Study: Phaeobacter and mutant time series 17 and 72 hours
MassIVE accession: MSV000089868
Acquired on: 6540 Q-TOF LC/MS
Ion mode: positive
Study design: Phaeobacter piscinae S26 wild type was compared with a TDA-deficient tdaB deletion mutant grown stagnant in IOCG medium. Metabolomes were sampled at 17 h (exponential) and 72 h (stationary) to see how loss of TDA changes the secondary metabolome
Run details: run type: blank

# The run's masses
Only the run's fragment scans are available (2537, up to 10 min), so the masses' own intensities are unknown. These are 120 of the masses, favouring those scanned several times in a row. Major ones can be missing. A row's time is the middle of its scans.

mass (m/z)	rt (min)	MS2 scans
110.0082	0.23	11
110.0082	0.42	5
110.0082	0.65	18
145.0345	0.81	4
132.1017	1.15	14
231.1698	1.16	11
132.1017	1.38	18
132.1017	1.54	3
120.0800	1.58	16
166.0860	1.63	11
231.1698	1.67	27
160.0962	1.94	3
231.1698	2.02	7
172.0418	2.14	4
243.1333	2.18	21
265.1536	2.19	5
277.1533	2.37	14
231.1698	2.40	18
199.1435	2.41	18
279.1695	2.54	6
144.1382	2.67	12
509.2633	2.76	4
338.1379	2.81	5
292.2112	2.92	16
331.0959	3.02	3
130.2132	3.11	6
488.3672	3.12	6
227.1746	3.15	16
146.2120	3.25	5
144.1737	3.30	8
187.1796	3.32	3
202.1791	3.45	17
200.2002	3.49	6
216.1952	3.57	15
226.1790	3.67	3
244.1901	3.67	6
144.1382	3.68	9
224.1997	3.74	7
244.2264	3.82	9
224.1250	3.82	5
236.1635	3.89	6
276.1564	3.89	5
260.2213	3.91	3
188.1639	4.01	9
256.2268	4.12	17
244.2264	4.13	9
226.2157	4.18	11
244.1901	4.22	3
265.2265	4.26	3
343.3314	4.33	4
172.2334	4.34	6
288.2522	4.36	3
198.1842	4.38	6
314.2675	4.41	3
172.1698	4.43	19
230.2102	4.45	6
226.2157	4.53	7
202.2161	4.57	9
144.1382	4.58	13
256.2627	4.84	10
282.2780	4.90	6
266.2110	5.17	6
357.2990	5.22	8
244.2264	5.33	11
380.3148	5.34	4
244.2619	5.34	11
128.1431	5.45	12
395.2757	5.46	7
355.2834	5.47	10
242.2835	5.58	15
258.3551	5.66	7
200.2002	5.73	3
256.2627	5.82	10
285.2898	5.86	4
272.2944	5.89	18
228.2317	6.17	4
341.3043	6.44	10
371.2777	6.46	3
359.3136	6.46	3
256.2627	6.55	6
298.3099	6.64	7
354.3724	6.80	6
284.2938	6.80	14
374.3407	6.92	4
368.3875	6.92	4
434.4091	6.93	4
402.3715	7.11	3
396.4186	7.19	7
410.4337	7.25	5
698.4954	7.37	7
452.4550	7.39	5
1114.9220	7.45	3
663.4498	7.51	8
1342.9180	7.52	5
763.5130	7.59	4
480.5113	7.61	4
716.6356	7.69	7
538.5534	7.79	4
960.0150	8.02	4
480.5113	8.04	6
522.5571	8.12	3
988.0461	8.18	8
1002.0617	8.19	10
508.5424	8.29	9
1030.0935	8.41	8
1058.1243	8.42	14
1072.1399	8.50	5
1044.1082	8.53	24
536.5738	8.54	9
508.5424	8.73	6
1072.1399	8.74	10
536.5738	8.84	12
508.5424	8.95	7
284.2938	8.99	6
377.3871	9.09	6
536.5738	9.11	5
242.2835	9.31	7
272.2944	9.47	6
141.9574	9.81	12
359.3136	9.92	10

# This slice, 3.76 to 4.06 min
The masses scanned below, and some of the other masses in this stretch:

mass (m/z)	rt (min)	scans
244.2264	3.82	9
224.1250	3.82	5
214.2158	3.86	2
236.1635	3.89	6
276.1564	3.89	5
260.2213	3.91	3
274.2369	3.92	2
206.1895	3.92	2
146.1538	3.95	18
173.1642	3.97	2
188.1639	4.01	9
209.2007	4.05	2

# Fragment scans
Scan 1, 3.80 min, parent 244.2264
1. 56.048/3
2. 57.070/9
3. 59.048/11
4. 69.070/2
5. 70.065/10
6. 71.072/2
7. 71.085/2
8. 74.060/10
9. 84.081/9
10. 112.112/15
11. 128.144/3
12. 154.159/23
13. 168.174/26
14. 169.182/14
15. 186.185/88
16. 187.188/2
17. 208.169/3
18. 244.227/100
Likely formula C14H29NO2 ([M+H]+, ion C14H30NO2+). Confidence 0.93.
Assigned peaks:
- 57.070 C4H9+
- 59.048 C3H7O+
- 70.065 C4H8N+
- 74.060 C3H8NO+
- 84.081 C5H10N+
- 112.112 C7H14N+
- 154.159 C10H20N+
- 168.174 C11H22N+
- 186.185 C11H24NO+
- 244.227 C14H30NO2+ precursor

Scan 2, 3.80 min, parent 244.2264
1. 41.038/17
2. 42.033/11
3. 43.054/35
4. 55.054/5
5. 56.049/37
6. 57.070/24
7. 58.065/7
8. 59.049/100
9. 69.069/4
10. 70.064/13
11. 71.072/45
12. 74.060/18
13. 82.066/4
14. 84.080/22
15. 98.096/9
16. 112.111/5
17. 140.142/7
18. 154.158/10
Likely formula C14H29NO2 ([M+H]+, ion C14H30NO2+). Confidence 0.85.
Assigned peaks:
- 41.038 C3H5+
- 42.033 C2H4N+
- 43.054 C3H7+
- 55.054 C4H7+
- 56.049 C3H6N+
- 57.070 C4H9+
- 58.065 C3H8N+
- 59.049 C3H7O+
- 70.064 C4H8N+
- 74.060 C3H8NO+
- 84.080 C5H10N+
- 98.096 C6H12N+
- 112.111 C7H14N+
- 140.142 C9H18N+
- 154.158 C10H20N+

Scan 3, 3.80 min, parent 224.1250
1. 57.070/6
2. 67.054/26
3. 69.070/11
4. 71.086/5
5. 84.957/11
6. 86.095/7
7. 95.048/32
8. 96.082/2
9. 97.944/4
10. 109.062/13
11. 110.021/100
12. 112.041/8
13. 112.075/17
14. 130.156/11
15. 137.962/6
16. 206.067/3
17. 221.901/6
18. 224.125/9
Best ion formula, uncertain: C10H19NNaO3+. Confidence 0.64.
Structure candidates for C10H19NO3 [M+Na]+, most likely first:
- 0.17 8(S)-Amino-2(R)-methyl-7-oxononanoic acid, CC(N)C(=O)CCCCC(C)C(=O)O
- 0.83 something else
Assigned peaks:
- 57.070 C4H9+
- 67.054 C5H7+
- 69.070 C5H9+
- 71.086 C5H11+
- 95.048 C6H7O+
- 109.062 C5H10NaO+
- 110.021 C3H5NNaO2+
- 112.075 C6H10NO+
- 224.125 C10H19NNaO3+ precursor

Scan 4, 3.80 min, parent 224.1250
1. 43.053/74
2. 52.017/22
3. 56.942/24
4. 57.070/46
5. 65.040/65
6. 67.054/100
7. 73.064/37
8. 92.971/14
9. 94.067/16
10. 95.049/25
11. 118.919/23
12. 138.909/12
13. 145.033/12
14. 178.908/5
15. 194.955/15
Fragments with one fitting formula: 67.054 C5H7+, 57.070 C4H9+, 52.017 C3H2N+, 43.053 C3H7+.

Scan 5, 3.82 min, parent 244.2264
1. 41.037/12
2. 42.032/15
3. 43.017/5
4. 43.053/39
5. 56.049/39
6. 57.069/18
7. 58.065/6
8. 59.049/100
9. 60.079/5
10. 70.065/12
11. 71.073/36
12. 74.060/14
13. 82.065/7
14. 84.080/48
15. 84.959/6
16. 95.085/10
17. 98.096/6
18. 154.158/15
Likely formula C14H29NO2 ([M+H]+, ion C14H30NO2+). Confidence 0.85.
Assigned peaks:
- 43.017 C2H3O+
- 43.053 C3H7+
- 56.049 C3H6N+
- 57.069 C4H9+
- 58.065 C3H8N+
- 59.049 C3H7O+
- 70.065 C4H8N+
- 74.060 C3H8NO+
- 82.065 C5H8N+
- 84.080 C5H10N+
- 95.085 C7H11+
- 98.096 C6H12N+
- 154.158 C10H20N+

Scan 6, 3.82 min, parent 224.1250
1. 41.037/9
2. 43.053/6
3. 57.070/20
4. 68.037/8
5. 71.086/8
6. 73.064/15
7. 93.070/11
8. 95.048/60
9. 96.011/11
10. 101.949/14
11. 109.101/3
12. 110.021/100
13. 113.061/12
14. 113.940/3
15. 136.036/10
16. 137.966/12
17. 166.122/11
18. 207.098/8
Fragments with one fitting formula: 71.086 C5H11+, 57.070 C4H9+, 43.053 C3H7+. Candidate ion formulas, none certain: C10H19NNaO3+ 0.16.

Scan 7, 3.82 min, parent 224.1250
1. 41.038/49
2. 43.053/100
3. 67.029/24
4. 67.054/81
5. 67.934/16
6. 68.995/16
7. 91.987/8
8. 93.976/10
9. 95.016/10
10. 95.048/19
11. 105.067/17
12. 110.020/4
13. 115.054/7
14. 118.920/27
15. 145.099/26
Fragments with one fitting formula: 67.054 C5H7+, 43.053 C3H7+, 41.038 C3H5+.

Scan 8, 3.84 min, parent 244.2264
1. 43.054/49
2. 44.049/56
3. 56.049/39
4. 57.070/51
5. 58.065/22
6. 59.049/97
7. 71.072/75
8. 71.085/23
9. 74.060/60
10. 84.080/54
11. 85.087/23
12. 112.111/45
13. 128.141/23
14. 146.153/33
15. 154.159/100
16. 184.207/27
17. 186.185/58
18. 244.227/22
Likely formula C14H29NO2 ([M+H]+, ion C14H30NO2+). Confidence 0.92.
Assigned peaks:
- 43.054 C3H7+
- 44.049 C2H6N+
- 56.049 C3H6N+
- 57.070 C4H9+
- 58.065 C3H8N+
- 59.049 C3H7O+
- 71.085 C5H11+
- 74.060 C3H8NO+
- 84.080 C5H10N+
- 112.111 C7H14N+
- 146.153 C8H20NO+
- 154.159 C10H20N+
- 186.185 C11H24NO+
- 244.227 C14H30NO2+ precursor

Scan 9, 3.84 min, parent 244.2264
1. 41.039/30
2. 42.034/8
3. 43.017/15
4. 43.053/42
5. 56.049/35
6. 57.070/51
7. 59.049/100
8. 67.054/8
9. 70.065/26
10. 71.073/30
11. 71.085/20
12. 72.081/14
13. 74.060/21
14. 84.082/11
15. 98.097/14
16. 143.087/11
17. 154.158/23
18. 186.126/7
Likely formula C14H29NO2 ([M+H]+, ion C14H30NO2+). Confidence 0.85.
Assigned peaks:
- 41.039 C3H5+
- 42.034 C2H4N+
- 43.017 C2H3O+
- 43.053 C3H7+
- 56.049 C3H6N+
- 57.070 C4H9+
- 59.049 C3H7O+
- 67.054 C5H7+
- 70.065 C4H8N+
- 71.085 C5H11+
- 72.081 C4H10N+
- 74.060 C3H8NO+
- 98.097 C6H12N+
- 154.158 C10H20N+

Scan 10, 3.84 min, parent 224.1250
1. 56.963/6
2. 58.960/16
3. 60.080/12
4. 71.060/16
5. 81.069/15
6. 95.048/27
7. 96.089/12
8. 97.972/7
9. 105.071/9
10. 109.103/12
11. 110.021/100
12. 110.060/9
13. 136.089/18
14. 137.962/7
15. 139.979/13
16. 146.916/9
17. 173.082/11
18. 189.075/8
Fragments with one fitting formula: 71.060 C3H7N2+, 60.080 C3H10N+.

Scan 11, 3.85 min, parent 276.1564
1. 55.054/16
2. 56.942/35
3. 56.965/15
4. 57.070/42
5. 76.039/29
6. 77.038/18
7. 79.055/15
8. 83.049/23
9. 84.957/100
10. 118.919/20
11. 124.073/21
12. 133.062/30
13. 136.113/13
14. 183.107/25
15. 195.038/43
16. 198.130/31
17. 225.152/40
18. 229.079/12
Fragments with one fitting formula: 136.113 C9H14N+, 79.055 C6H7+, 77.038 C6H5+, 76.039 C2H6NO2+, 57.070 C4H9+, 55.054 C4H7+.

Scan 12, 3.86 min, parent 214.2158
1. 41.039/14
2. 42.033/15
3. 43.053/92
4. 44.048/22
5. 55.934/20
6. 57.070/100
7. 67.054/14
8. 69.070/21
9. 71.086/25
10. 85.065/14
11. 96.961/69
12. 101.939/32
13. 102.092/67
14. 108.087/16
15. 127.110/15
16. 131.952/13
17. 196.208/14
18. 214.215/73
Likely formula C13H27NO ([M+H]+, ion C13H28NO+). Confidence 0.84.
Assigned peaks:
- 41.039 C3H5+
- 42.033 C2H4N+
- 43.053 C3H7+
- 57.070 C4H9+
- 67.054 C5H7+
- 69.070 C5H9+
- 71.086 C5H11+
- 85.065 C5H9O+
- 102.092 C5H12NO+
- 127.110 C8H15O+
- 214.215 C13H28NO+ precursor

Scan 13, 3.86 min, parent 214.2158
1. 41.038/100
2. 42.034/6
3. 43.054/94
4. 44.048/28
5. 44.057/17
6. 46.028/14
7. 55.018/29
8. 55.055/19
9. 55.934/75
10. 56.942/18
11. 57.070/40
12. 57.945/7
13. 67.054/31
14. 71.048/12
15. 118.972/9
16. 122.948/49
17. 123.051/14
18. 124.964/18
Best ion formula, uncertain: C13H28NO+. Confidence 0.81.
Assigned peaks:
- 41.038 C3H5+
- 42.034 C2H4N+
- 43.054 C3H7+
- 55.018 C3H3O+
- 55.055 C4H7+
- 57.070 C4H9+
- 67.054 C5H7+
- 71.048 C4H7O+

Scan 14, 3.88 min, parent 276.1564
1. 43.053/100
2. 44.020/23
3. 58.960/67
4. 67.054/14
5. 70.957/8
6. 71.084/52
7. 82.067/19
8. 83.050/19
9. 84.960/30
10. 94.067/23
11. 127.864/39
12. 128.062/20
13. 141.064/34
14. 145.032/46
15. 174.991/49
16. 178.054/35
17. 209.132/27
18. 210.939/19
Fragments with one fitting formula: 83.050 C5H7O+, 67.054 C5H7+, 43.053 C3H7+.

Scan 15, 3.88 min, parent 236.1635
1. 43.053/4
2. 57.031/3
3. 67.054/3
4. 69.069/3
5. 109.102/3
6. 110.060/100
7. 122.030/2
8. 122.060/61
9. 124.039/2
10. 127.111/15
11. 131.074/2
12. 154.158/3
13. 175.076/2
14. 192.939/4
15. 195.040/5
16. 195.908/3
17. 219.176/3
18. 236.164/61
Likely formula C14H21NO2 ([M+H]+, ion C14H22NO2+). Confidence 0.94.
Assigned peaks:
- 43.053 C3H7+
- 110.060 C6H8NO+
- 122.060 C7H8NO+
- 127.111 C8H15O+
- 236.164 C14H22NO2+ precursor

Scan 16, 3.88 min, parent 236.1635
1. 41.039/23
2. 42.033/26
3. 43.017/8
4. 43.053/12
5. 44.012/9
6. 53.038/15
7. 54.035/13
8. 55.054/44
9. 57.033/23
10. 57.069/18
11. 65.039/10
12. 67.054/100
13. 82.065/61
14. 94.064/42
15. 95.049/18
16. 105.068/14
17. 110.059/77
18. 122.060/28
Likely formula C14H21NO2 ([M+H]+, ion C14H22NO2+). Confidence 0.90.
Assigned peaks:
- 41.039 C3H5+
- 42.033 C2H4N+
- 43.017 C2H3O+
- 43.053 C3H7+
- 44.012 CH2NO+
- 53.038 C4H5+
- 55.054 C4H7+
- 57.033 C3H5O+
- 57.069 C4H9+
- 65.039 C5H5+
- 67.054 C5H7+
- 82.065 C5H8N+
- 94.064 C6H8N+
- 95.049 C6H7O+
- 110.059 C6H8NO+
- 122.060 C7H8NO+

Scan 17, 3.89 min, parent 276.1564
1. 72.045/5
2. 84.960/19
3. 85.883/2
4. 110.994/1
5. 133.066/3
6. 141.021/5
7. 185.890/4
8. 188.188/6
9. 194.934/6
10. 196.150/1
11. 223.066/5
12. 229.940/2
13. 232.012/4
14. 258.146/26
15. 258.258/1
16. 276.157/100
Neutral losses: H2O to 258.146. Fragments with one fitting formula: 72.045 C3H6NO+.

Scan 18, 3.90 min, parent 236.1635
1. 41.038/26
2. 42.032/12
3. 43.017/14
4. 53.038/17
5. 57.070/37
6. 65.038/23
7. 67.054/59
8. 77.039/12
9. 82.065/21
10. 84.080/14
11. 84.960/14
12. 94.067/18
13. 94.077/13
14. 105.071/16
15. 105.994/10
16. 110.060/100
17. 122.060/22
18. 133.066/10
Likely formula C14H21NO2 ([M+H]+, ion C14H22NO2+). Confidence 0.90.
Assigned peaks:
- 41.038 C3H5+
- 43.017 C2H3O+
- 53.038 C4H5+
- 57.070 C4H9+
- 65.038 C5H5+
- 67.054 C5H7+
- 77.039 C6H5+
- 82.065 C5H8N+
- 84.080 C5H10N+
- 110.060 C6H8NO+
- 122.060 C7H8NO+

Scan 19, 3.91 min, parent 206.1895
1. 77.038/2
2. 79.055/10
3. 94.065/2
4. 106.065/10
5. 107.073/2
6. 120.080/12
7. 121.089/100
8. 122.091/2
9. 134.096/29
Likely formula C14H23N ([M+H]+, ion C14H24N+). Confidence 0.98. Likely class: Pyridines and derivatives.
Assigned peaks:
- 79.055 C6H7+
- 106.065 C7H8N+
- 120.080 C8H10N+
- 121.089 C8H11N+•
- 134.096 C9H12N+

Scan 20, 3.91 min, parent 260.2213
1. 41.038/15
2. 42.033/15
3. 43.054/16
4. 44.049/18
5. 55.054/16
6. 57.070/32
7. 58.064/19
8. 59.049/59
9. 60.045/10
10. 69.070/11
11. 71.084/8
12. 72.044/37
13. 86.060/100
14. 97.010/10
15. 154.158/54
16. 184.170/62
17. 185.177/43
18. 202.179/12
The ion is C14H30NO3+. Confidence 0.91.
Assigned peaks:
- 41.038 C3H5+
- 42.033 C2H4N+
- 43.054 C3H7+
- 44.049 C2H6N+
- 55.054 C4H7+
- 57.070 C4H9+
- 58.064 C3H8N+
- 59.049 C3H7O+
- 60.045 C2H6NO+
- 69.070 C5H9+
- 72.044 C3H6NO+
- 86.060 C4H8NO+
- 154.158 C10H20N+
- 184.170 C11H22NO+
- 202.179 C11H24NO2+

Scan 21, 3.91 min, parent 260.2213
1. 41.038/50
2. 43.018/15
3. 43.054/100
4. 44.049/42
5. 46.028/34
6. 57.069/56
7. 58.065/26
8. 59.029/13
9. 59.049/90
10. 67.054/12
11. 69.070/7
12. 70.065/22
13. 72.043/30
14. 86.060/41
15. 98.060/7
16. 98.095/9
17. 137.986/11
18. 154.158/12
Likely formula C14H29NO3 ([M+H]+, ion C14H30NO3+). Confidence 0.84.
Assigned peaks:
- 41.038 C3H5+
- 43.018 C2H3O+
- 43.054 C3H7+
- 44.049 C2H6N+
- 46.028 CH4NO+
- 57.069 C4H9+
- 58.065 C3H8N+
- 59.049 C3H7O+
- 67.054 C5H7+
- 69.070 C5H9+
- 70.065 C4H8N+
- 86.060 C4H8NO+
- 98.060 C5H8NO+
- 154.158 C10H20N+

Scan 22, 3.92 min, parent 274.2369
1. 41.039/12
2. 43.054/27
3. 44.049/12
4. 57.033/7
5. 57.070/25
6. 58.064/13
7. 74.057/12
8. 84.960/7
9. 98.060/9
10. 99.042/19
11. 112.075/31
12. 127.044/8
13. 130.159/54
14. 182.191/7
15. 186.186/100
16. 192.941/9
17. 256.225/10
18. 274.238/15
Likely formula C15H31NO3 ([M+H]+, ion C15H32NO3+). Confidence 0.92.
Assigned peaks:
- 41.039 C3H5+
- 43.054 C3H7+
- 44.049 C2H6N+
- 57.033 C3H5O+
- 57.070 C4H9+
- 98.060 C5H8NO+
- 112.075 C6H10NO+
- 130.159 C8H20N+
- 182.191 C12H24N+
- 186.186 C11H24NO+
- 274.238 C15H32NO3+ precursor

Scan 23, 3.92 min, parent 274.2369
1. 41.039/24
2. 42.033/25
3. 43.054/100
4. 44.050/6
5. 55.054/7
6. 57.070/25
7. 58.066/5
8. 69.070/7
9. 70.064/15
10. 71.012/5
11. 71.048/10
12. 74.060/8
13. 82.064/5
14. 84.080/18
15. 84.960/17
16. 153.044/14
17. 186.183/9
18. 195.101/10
Best ion formula, uncertain: C15H32NO3+. Confidence 0.83.
Assigned peaks:
- 41.039 C3H5+
- 42.033 C2H4N+
- 43.054 C3H7+
- 44.050 C2H6N+
- 55.054 C4H7+
- 57.070 C4H9+
- 58.066 C3H8N+
- 69.070 C5H9+
- 70.064 C4H8N+
- 71.012 C3H3O2+
- 71.048 C4H7O+
- 74.060 C3H8NO+
- 82.064 C5H8N+
- 84.080 C5H10N+

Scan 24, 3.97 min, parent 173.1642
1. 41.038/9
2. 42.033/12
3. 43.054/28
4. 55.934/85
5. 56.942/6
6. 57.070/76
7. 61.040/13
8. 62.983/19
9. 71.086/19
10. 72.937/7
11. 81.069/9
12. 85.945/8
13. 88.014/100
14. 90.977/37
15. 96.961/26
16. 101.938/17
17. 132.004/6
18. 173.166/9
Best ion formula, uncertain: C9H21N2O+. The call may need more than this one scan. Some main peaks are unassigned, so the spectrum may be mixed.

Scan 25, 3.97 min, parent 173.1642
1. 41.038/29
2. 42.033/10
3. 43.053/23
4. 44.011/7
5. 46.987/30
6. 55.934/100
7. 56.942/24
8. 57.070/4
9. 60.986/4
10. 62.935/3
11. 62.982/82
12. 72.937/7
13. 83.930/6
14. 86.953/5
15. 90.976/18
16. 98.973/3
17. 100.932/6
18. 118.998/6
Fragments with one fitting formula: 43.053 C3H7+, 42.033 C2H4N+, 41.038 C3H5+.

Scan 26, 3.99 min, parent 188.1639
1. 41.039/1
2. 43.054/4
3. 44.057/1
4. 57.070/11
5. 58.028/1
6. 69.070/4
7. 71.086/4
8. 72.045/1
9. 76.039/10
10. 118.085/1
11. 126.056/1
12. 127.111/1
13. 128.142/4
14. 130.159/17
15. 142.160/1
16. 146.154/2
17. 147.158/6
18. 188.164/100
Likely formula C10H21NO2 ([M+H]+, ion C10H22NO2+). Confidence 0.98.
Structure candidates for C10H21NO2 [M+H]+, most likely first:
- 0.39 2-hydroxy-N-octylacetamide, CCCCCCCCNC(=O)CO
- 0.61 something else
Assigned peaks:
- 41.039 C3H5+
- 43.054 C3H7+
- 57.070 C4H9+
- 58.028 C2H4NO+
- 69.070 C5H9+
- 71.086 C5H11+
- 72.045 C3H6NO+
- 76.039 C2H6NO2+
- 118.085 C5H12NO2+
- 130.159 C8H20N+
- 146.154 C8H20NO+
- 188.164 C10H22NO2+ precursor

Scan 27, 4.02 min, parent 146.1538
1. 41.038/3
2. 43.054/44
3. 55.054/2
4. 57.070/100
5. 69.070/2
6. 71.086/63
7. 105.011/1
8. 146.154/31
The ion is C8H20NO+. Confidence 1.00.
Assigned peaks:
- 43.054 C3H7+
- 57.070 C4H9+
- 71.086 C5H11+
- 146.154 C8H20NO+ precursor

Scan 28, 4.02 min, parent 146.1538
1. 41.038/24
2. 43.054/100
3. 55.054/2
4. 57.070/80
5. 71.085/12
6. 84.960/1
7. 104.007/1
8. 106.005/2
The ion is C8H20NO+. Confidence 1.00.
Assigned peaks:
- 41.038 C3H5+
- 43.054 C3H7+
- 57.070 C4H9+
- 71.085 C5H11+

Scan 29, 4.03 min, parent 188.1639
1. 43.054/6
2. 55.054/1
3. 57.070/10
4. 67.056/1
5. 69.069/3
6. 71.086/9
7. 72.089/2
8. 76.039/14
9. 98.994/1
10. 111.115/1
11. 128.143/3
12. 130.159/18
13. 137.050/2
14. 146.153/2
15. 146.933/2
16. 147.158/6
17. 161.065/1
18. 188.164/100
Likely formula C10H21NO2 ([M+H]+, ion C10H22NO2+). Confidence 0.98.
Structure candidates for C10H21NO2 [M+H]+, most likely first:
- 0.39 2-hydroxy-N-octylacetamide, CCCCCCCCNC(=O)CO
- 0.61 something else
Assigned peaks:
- 43.054 C3H7+
- 55.054 C4H7+
- 57.070 C4H9+
- 69.069 C5H9+
- 71.086 C5H11+
- 76.039 C2H6NO2+
- 128.143 C8H18N+
- 130.159 C8H20N+
- 146.153 C8H20NO+
- 188.164 C10H22NO2+ precursor

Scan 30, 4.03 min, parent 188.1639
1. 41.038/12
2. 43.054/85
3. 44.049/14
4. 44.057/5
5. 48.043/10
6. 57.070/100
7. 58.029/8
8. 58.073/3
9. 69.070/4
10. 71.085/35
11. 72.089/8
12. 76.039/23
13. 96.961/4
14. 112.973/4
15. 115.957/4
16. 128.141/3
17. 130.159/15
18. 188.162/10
Likely formula C10H21NO2 ([M+H]+, ion C10H22NO2+). Confidence 0.97.
Structure candidates for C10H21NO2 [M+H]+, most likely first:
- 0.39 2-hydroxy-N-octylacetamide, CCCCCCCCNC(=O)CO
- 0.61 something else
Assigned peaks:
- 41.038 C3H5+
- 43.054 C3H7+
- 44.049 C2H6N+
- 57.070 C4H9+
- 58.029 C2H4NO+
- 71.085 C5H11+
- 76.039 C2H6NO2+
- 130.159 C8H20N+
- 188.162 C10H22NO2+ precursor

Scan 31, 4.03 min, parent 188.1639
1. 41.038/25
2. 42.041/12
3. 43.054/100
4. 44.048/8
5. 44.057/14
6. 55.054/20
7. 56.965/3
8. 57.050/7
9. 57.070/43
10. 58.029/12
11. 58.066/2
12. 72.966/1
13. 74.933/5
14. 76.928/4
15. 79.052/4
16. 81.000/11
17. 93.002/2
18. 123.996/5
Likely formula C10H21NO2 ([M+H]+, ion C10H22NO2+). Confidence 0.94.
Assigned peaks:
- 41.038 C3H5+
- 43.054 C3H7+
- 55.054 C4H7+
- 57.070 C4H9+
- 58.029 C2H4NO+

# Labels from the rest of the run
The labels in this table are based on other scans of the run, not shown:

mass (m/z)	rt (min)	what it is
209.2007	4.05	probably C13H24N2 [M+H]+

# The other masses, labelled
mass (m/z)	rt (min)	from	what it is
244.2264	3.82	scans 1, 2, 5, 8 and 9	probably C14H29NO2 [M+H]+
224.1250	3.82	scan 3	tentatively C10H19NNaO3+
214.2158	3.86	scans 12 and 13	probably C13H27NO [M+H]+
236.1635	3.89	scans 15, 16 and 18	probably C14H21NO2 [M+H]+
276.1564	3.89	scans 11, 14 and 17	unknown
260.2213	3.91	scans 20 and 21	probably C14H29NO3 [M+H]+
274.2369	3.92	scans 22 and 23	probably C15H31NO3 [M+H]+
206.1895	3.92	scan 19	probably C14H23N [M+H]+
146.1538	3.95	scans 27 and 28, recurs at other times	C8H20NO+ (perhaps background, or a peak's tail)
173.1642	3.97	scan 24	tentatively C9H21N2O+ (the spectrum may be mixed)
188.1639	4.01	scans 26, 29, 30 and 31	probably C10H21NO2 [M+H]+